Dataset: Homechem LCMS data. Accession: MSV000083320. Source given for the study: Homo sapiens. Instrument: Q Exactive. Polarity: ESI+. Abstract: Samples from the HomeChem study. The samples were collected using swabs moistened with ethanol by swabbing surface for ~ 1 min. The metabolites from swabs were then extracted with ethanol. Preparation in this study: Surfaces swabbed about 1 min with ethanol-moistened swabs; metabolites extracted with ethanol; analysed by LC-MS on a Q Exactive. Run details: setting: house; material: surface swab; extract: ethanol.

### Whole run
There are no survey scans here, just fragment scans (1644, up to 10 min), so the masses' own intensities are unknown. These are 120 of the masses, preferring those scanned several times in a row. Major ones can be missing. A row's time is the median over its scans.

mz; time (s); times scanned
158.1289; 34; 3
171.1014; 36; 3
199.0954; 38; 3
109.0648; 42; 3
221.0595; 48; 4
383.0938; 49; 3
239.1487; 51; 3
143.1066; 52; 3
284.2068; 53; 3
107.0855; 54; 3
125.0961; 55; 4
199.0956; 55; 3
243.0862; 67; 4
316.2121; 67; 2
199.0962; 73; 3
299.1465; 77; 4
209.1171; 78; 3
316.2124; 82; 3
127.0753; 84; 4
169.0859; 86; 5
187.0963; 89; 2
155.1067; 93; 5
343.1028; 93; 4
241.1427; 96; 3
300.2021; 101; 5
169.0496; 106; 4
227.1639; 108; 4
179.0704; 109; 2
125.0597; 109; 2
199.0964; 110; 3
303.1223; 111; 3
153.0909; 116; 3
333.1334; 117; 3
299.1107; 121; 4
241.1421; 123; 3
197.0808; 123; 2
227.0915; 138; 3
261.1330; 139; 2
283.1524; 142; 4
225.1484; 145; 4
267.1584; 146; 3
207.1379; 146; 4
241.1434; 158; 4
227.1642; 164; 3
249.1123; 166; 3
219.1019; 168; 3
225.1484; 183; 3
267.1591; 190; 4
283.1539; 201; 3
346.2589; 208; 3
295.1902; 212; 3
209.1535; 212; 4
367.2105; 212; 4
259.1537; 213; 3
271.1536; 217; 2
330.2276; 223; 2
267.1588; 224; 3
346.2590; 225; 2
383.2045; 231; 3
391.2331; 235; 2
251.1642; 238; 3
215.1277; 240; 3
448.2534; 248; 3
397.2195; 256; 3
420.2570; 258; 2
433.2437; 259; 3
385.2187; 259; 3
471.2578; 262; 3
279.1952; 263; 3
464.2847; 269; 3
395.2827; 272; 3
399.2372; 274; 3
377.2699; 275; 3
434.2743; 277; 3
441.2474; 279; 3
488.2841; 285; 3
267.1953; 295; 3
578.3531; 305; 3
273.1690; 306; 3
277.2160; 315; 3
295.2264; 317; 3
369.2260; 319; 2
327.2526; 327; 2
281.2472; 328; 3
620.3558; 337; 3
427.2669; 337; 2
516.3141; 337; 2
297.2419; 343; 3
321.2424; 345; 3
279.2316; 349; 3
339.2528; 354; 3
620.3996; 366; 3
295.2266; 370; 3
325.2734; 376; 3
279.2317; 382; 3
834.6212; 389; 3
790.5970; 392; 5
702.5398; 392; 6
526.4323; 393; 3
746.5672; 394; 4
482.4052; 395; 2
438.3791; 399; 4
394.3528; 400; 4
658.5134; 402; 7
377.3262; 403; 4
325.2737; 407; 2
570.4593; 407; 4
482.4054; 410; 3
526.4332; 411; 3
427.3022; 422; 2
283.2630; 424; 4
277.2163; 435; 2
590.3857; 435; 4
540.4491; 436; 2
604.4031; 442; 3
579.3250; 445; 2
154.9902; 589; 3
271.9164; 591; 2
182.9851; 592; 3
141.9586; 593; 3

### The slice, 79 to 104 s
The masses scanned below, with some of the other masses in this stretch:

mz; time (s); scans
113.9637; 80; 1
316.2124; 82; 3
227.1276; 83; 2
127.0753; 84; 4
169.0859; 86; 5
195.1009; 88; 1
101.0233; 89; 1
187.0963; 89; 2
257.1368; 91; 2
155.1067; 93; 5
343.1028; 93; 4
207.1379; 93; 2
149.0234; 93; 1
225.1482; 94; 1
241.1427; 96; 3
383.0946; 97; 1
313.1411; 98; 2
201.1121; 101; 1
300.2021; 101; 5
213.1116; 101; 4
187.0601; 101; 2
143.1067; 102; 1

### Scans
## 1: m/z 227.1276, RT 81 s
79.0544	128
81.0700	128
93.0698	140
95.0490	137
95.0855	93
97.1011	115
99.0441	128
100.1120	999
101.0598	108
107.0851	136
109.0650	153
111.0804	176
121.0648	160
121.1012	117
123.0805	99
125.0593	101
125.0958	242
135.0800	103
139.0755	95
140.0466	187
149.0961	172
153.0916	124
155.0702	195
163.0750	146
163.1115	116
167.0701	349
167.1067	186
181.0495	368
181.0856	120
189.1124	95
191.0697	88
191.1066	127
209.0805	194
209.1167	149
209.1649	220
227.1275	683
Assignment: Likely formula C12H18O4 ([M+H]+, ion C12H19O4+).
Fragment ions:
  m/z 79.0544 C6H7+
  m/z 81.0700 C6H9+
  m/z 93.0698 C7H9+
  m/z 95.0490 C6H7O+
  m/z 95.0855 C7H11+
  m/z 97.1011 C7H13+
  m/z 99.0441 C5H7O2+
  m/z 101.0598 C5H9O2+
  m/z 107.0851 C8H11+
  m/z 109.0650 C7H9O+
  m/z 111.0804 C7H11O+
  m/z 121.0648 C8H9O+
  m/z 125.0593 C7H9O2+
  m/z 139.0755 C8H11O2+ loss of C4H8O2
  m/z 140.0466 C7H8O3+•
  m/z 149.0961 C10H13O+ loss of C2H6O3
  m/z 153.0916 C9H13O2+ loss of C3H6O2
  m/z 155.0702 C8H11O3+ loss of C4H8O
  m/z 163.0750 C10H11O2+
  m/z 163.1115 C11H15O+ loss of CH2O2 + H2O
  m/z 167.0701 C9H11O3+ loss of C3H8O
  m/z 167.1067 C10H15O2+ loss of C2H4O2
  m/z 181.0856 C10H13O3+ loss of C2H6O
  m/z 189.1124 C9H17O4+ loss of C3H2
  m/z 191.1066 C12H15O2+ loss of 2 H2O
  m/z 209.1167 C12H17O3+ loss of H2O
  m/z 227.1275 precursor

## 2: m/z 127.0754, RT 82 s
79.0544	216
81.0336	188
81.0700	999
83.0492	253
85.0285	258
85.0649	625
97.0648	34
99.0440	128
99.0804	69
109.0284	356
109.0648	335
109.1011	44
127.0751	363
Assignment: Likely formula C7H10O2 ([M+H]+, ion C7H11O2+).
Candidates for C7H10O2 [M+H]+, with the chance of each:
  2-oxohept-3-enal, CCCC=CC(=O)C=O 0.04
  5-propylfuran-3-one, CCCC1=CC(=O)CO1 0.04
  2-propylbut-2-enedial, CCCC(C=O)=CC=O 0.04
  4-oxohept-2-enal, CCCC(=O)C=CC=O 0.04
  not listed 0.84
Fragment ions:
  m/z 79.0544 C6H7+ loss of CH4O2
  m/z 81.0336 C5H5O+ loss of C2H6O
  m/z 81.0700 C6H9+ loss of CH2O2
  m/z 83.0492 C5H7O+ loss of C2H4O
  m/z 85.0285 C4H5O2+ loss of C3H6
  m/z 85.0649 C5H9O+ loss of C2H2O
  m/z 99.0440 C5H7O2+ loss of C2H4
  m/z 99.0804 C6H11O+ loss of CO
  m/z 109.0648 C7H9O+ loss of H2O
  m/z 127.0751 precursor

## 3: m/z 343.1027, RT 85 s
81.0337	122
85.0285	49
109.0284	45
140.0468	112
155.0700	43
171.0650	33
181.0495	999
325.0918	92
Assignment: Tentatively COc1cc(C(=O)OCC2OC(O)C(O)C(O)C2O)cc(OC)c1O or a related isomer (C15H20O10, [M+H-H2O]+). Likely class: Tannins.
Fragment ions:
  m/z 81.0337 C5H5O+
  m/z 85.0285 C4H5O2+
  m/z 109.0284 C6H5O2+
  m/z 140.0468 C7H8O3+•
  m/z 155.0700 C8H11O3+
  m/z 181.0495 C9H9O4+
  m/z 325.0918 C15H17O8+ loss of H2O

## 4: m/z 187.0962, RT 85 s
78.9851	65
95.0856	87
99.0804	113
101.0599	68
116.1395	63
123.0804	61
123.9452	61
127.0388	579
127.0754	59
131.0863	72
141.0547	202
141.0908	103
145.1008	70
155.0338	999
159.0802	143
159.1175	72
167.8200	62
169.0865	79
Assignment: Likely formula C9H14O4 ([M+H]+, ion C9H15O4+).

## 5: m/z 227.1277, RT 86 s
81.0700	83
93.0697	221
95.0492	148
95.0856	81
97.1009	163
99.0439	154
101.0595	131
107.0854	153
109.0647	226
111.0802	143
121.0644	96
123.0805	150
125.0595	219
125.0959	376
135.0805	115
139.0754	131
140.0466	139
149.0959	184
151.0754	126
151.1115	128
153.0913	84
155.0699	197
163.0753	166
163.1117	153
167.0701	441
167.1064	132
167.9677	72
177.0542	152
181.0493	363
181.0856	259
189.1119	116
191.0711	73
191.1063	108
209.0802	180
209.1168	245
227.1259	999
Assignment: Losses from the precursor: H2O to 209.1168, C2H6O to 181.0856, C2H4O2 to 167.1064, CH2O2 + H2O to 163.1117. Small ions: 163.1117 C11H15O+, 153.0913 C9H13O2+, 151.1115 C10H15O+, 149.0959 C10H13O+, 125.0595 C7H9O2+, 111.0802 C7H11O+, 109.0647 C7H9O+, 107.0854 C8H11+, 101.0595 C5H9O2+, 99.0439 C5H7O2+, 97.1009 C7H13+, 95.0856 C7H11+, 95.0492 C6H7O+, 93.0697 C7H9+, 81.0700 C6H9+.

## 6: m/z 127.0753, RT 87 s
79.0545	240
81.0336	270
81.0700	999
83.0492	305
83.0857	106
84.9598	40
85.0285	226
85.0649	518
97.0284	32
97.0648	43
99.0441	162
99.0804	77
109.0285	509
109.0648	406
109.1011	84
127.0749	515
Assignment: Likely formula C7H10O2 ([M+H]+, ion C7H11O2+).
Candidates for C7H10O2 [M+H]+, with the chance of each:
  2-oxohept-3-enal, CCCC=CC(=O)C=O 0.04
  5-propylfuran-3-one, CCCC1=CC(=O)CO1 0.04
  2-propylbut-2-enedial, CCCC(C=O)=CC=O 0.04
  4-oxohept-2-enal, CCCC(=O)C=CC=O 0.04
  not listed 0.84
Fragment ions:
  m/z 79.0545 C6H7+ loss of CH4O2
  m/z 81.0336 C5H5O+ loss of C2H6O
  m/z 81.0700 C6H9+ loss of CH2O2
  m/z 83.0492 C5H7O+ loss of C2H4O
  m/z 83.0857 C6H11+ loss of CO2
  m/z 85.0285 C4H5O2+ loss of C3H6
  m/z 85.0649 C5H9O+ loss of C2H2O
  m/z 97.0648 C6H9O+ loss of CH2O
  m/z 99.0441 C5H7O2+ loss of C2H4
  m/z 99.0804 C6H11O+ loss of CO
  m/z 109.0648 C7H9O+ loss of H2O
  m/z 127.0749 precursor

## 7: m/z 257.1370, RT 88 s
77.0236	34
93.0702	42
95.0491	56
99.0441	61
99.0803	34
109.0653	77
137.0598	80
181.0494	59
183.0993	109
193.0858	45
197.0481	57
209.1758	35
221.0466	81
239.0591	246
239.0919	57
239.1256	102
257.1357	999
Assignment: Ion formula probably C11H22NaO5+.
Fragment ions:
  m/z 77.0236 C2H5O3+
  m/z 93.0702 C7H9+
  m/z 95.0491 C6H7O+
  m/z 99.0441 C5H7O2+
  m/z 99.0803 C6H11O+
  m/z 109.0653 C7H9O+
  m/z 137.0598 C8H9O2+
  m/z 183.0993 C8H16NaO3+ loss of C3H6O2
  m/z 239.1256 C11H20NaO4+ loss of H2O
  m/z 257.1357 precursor

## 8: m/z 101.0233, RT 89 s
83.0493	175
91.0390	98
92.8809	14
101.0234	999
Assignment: Ion formula probably C4H5O3+.

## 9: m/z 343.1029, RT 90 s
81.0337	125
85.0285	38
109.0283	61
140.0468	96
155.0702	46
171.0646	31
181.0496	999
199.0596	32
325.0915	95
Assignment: Tentatively COc1cc(C(=O)OCC2OC(O)C(O)C(O)C2O)cc(OC)c1O or a related isomer (C15H20O10, [M+H-H2O]+). Likely class: Tannins.
Fragment ions:
  m/z 81.0337 C5H5O+
  m/z 109.0283 C6H5O2+
  m/z 155.0702 C8H11O3+
  m/z 181.0496 C9H9O4+
  m/z 325.0915 C15H17O8+ loss of H2O

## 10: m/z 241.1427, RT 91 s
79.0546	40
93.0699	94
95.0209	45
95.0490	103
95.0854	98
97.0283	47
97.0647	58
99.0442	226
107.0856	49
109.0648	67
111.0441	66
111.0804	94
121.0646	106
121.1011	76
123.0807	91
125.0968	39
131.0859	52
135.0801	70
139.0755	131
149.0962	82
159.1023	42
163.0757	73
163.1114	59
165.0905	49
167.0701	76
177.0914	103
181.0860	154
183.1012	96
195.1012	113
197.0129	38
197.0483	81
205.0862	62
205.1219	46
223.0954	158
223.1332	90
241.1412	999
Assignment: Losses from the precursor: H2O to 223.1332, 2 H2O to 205.1219, C2H6O to 195.1012, C6H10O4 to 95.0854. Small ions: 149.0962 C10H13O+, 139.0755 C8H11O2+, 121.0646 C8H9O+, 111.0804 C7H11O+, 111.0441 C6H7O2+, 109.0648 C7H9O+, 107.0856 C8H11+, 99.0442 C5H7O2+, 97.0647 C6H9O+, 97.0283 C5H5O2+, 95.0854 C7H11+, 95.0490 C6H7O+, 93.0699 C7H9+, 79.0546 C6H7+.

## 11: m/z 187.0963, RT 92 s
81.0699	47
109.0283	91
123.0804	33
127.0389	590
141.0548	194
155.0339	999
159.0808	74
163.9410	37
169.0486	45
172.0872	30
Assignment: Likely formula C9H14O4 ([M+H]+, ion C9H15O4+). Some main peaks are unassigned, so the spectrum may be mixed.

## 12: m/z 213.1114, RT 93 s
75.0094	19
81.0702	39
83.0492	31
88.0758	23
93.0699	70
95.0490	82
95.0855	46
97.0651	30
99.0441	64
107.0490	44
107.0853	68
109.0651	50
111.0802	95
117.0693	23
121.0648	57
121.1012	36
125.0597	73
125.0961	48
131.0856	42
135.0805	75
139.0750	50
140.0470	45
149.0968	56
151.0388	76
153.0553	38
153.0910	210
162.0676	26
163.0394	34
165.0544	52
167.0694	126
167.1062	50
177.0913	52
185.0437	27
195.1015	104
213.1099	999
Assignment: Losses from the precursor: H2O to 195.1015, 2 H2O to 177.0913, C2H6O to 167.0694, C2H4O2 to 153.0910. Small ions: 153.0553 C8H9O3+, 125.0597 C7H9O2+, 121.0648 C8H9O+, 111.0802 C7H11O+, 109.0651 C7H9O+, 107.0853 C8H11+, 107.0490 C7H7O+, 99.0441 C5H7O2+, 97.0651 C6H9O+, 95.0855 C7H11+, 95.0490 C6H7O+, 93.0699 C7H9+, 88.0758 C4H10NO+, 83.0492 C5H7O+, 81.0702 C6H9+.

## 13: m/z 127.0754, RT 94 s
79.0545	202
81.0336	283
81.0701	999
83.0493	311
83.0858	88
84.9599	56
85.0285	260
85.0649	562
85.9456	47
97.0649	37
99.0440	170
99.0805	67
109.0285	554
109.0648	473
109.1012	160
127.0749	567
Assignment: Likely formula C7H10O2 ([M+H]+, ion C7H11O2+).
Candidates for C7H10O2 [M+H]+, with the chance of each:
  2-oxohept-3-enal, CCCC=CC(=O)C=O 0.04
  5-propylfuran-3-one, CCCC1=CC(=O)CO1 0.04
  2-propylbut-2-enedial, CCCC(C=O)=CC=O 0.04
  4-oxohept-2-enal, CCCC(=O)C=CC=O 0.04
  not listed 0.84
Fragment ions:
  m/z 79.0545 C6H7+ loss of CH4O2
  m/z 81.0336 C5H5O+ loss of C2H6O
  m/z 81.0701 C6H9+ loss of CH2O2
  m/z 83.0493 C5H7O+ loss of C2H4O
  m/z 83.0858 C6H11+ loss of CO2
  m/z 85.0285 C4H5O2+ loss of C3H6
  m/z 85.0649 C5H9O+ loss of C2H2O
  m/z 99.0440 C5H7O2+ loss of C2H4
  m/z 99.0805 C6H11O+ loss of CO
  m/z 109.0648 C7H9O+ loss of H2O
  m/z 127.0749 precursor

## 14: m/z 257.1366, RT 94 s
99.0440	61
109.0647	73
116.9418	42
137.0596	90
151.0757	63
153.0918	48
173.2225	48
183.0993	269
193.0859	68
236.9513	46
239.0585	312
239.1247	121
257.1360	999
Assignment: Ion formula probably C11H22NaO5+.
Fragment ions:
  m/z 99.0440 C5H7O2+
  m/z 109.0647 C7H9O+
  m/z 137.0596 C8H9O2+
  m/z 151.0757 C9H11O2+
  m/z 153.0918 C9H13O2+
  m/z 183.0993 C8H16NaO3+ loss of C3H6O2
  m/z 239.1247 C11H20NaO4+ loss of H2O
  m/z 257.1360 precursor

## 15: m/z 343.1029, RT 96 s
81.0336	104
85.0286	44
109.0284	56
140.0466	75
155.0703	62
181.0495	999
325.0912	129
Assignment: Tentatively COc1cc(C(=O)OCC2OC(O)C(O)C(O)C2O)cc(OC)c1O or a related isomer (C15H20O10, [M+H-H2O]+). Likely class: Tannins.
Fragment ions:
  m/z 81.0336 C5H5O+
  m/z 85.0286 C4H5O2+
  m/z 109.0284 C6H5O2+
  m/z 155.0703 C8H11O3+
  m/z 181.0495 C9H9O4+
  m/z 325.0912 C15H17O8+ loss of H2O

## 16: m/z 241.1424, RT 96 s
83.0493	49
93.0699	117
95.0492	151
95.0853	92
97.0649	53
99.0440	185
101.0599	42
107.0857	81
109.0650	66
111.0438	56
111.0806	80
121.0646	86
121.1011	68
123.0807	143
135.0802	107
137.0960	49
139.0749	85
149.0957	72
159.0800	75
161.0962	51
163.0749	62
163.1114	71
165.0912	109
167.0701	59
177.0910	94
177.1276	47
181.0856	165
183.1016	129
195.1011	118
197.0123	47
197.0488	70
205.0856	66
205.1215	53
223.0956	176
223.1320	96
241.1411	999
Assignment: Losses from the precursor: H2O to 223.1320, 2 H2O to 205.1215, C2H6O to 195.1011, C6H10O4 to 95.0853. Small ions: 165.0912 C10H13O2+, 137.0960 C9H13O+, 121.0646 C8H9O+, 111.0806 C7H11O+, 111.0438 C6H7O2+, 109.0650 C7H9O+, 107.0857 C8H11+, 101.0599 C5H9O2+, 99.0440 C5H7O2+, 97.0649 C6H9O+, 95.0853 C7H11+, 95.0492 C6H7O+, 93.0699 C7H9+, 83.0493 C5H7O+.

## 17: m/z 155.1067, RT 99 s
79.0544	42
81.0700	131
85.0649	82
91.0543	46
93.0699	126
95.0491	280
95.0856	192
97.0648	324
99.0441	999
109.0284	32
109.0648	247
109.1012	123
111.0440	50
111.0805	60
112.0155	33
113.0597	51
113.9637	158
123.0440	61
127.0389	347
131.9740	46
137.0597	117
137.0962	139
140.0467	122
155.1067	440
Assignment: Likely formula C9H14O2 ([M+H]+, ion C9H15O2+).
Fragment ions:
  m/z 79.0544 C6H7+ loss of C3H8O2
  m/z 81.0700 C6H9+ loss of C3H6O2
  m/z 85.0649 C5H9O+ loss of C4H6O
  m/z 91.0543 C7H7+
  m/z 93.0699 C7H9+ loss of C2H6O2
  m/z 95.0491 C6H7O+ loss of C3H8O
  m/z 95.0856 C7H11+ loss of C2H4O2
  m/z 97.0648 C6H9O+ loss of C3H6O
  m/z 99.0441 C5H7O2+ loss of C4H8
  m/z 109.0648 C7H9O+ loss of C2H6O
  m/z 109.1012 C8H13+ loss of CH2O2
  m/z 111.0440 C6H7O2+ loss of C3H8
  m/z 111.0805 C7H11O+ loss of C2H4O
  m/z 113.0597 C6H9O2+ loss of C3H6
  m/z 137.0962 C9H13O+ loss of H2O
  m/z 155.1067 precursor

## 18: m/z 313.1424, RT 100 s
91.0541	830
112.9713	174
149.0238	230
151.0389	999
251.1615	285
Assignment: Ion formula probably C19H21O4+.
Candidates for C19H20O4 [M+H]+, with the chance of each:
  Benzyl butyl phthalate, CCCCOC(=O)c1ccccc1C(=O)OCc1ccccc1 0.42
  not listed 0.58
Fragment ions:
  m/z 91.0541 C7H7+
  m/z 149.0238 C8H5O3+
  m/z 151.0389 C8H7O3+

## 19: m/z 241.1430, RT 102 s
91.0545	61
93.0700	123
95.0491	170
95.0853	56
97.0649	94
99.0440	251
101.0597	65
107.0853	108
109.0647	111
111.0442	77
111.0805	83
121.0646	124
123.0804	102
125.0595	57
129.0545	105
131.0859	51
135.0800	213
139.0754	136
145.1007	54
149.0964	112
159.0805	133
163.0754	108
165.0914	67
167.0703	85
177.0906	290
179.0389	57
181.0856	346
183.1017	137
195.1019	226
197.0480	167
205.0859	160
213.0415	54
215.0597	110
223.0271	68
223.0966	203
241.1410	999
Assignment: Candidate ion formulas, none certain: C13H21O4+ 0.85. Top candidate: [M+H]+ of C13H20O4. If C13H21O4+: fragment formulas: 195.1019 C11H15O3+, 183.1017 C10H15O3+, 181.0856 C10H13O3+, 177.0906 C11H13O2+, 167.0703 C9H11O3+, 165.0914 C10H13O2+, 163.0754 C10H11O2+, 159.0805 C11H11O+, 149.0964 C10H13O+, 145.1007 C11H13+, 139.0754 C8H11O2+, 131.0859 C10H11+, 129.0545 C6H9O3+, 125.0595 C7H9O2+, 121.0646 C8H9O+, 111.0805 C7H11O+, 111.0442 C6H7O2+, 109.0647 C7H9O+, 107.0853 C8H11+, 101.0597 C5H9O2+, 99.0440 C5H7O2+, 97.0649 C6H9O+, 95.0853 C7H11+, 95.0491 C6H7O+, 93.0700 C7H9+, 91.0545 C7H7+. Losses from the precursor: C2H6O to 195.1019, C6H10O4 to 95.0853.

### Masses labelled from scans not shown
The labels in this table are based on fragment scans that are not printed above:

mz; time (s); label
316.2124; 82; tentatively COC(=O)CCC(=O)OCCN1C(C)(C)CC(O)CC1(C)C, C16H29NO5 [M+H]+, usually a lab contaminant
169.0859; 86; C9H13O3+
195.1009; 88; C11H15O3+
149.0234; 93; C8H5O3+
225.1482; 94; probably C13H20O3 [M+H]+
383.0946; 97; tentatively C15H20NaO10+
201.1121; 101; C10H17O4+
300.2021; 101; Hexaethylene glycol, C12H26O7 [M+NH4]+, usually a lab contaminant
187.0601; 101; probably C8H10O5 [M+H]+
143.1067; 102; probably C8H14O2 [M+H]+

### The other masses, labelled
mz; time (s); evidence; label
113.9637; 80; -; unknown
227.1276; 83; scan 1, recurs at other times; probably C12H18O4 [M+H]+ (perhaps background, or a peak's tail)
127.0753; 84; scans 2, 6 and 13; probably C7H10O2 [M+H]+
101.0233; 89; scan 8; tentatively C4H5O3+
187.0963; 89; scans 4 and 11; probably C9H14O4 [M+H]+
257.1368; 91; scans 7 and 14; tentatively C11H22NaO5+
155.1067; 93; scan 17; probably C9H14O2 [M+H]+
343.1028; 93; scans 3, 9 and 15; tentatively COc1cc(C(=O)OCC2OC(O)C(O)C(O)C2O)cc(OC)c1O or an isomer, C15H20O10 [M+H-H2O]+
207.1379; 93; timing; probably [M+H-H2O]+ of the molecule that gives 225.1482 (C13H20O3)
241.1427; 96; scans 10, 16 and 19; unknown
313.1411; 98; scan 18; tentatively C19H21O4+
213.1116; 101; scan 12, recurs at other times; unknown (perhaps background, or a peak's tail)

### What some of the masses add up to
- At 94 s, 2 masses probably come from one molecule, C13H20O3: 225.1482 [M+H]+ and 207.1379 [M+H-H2O]+.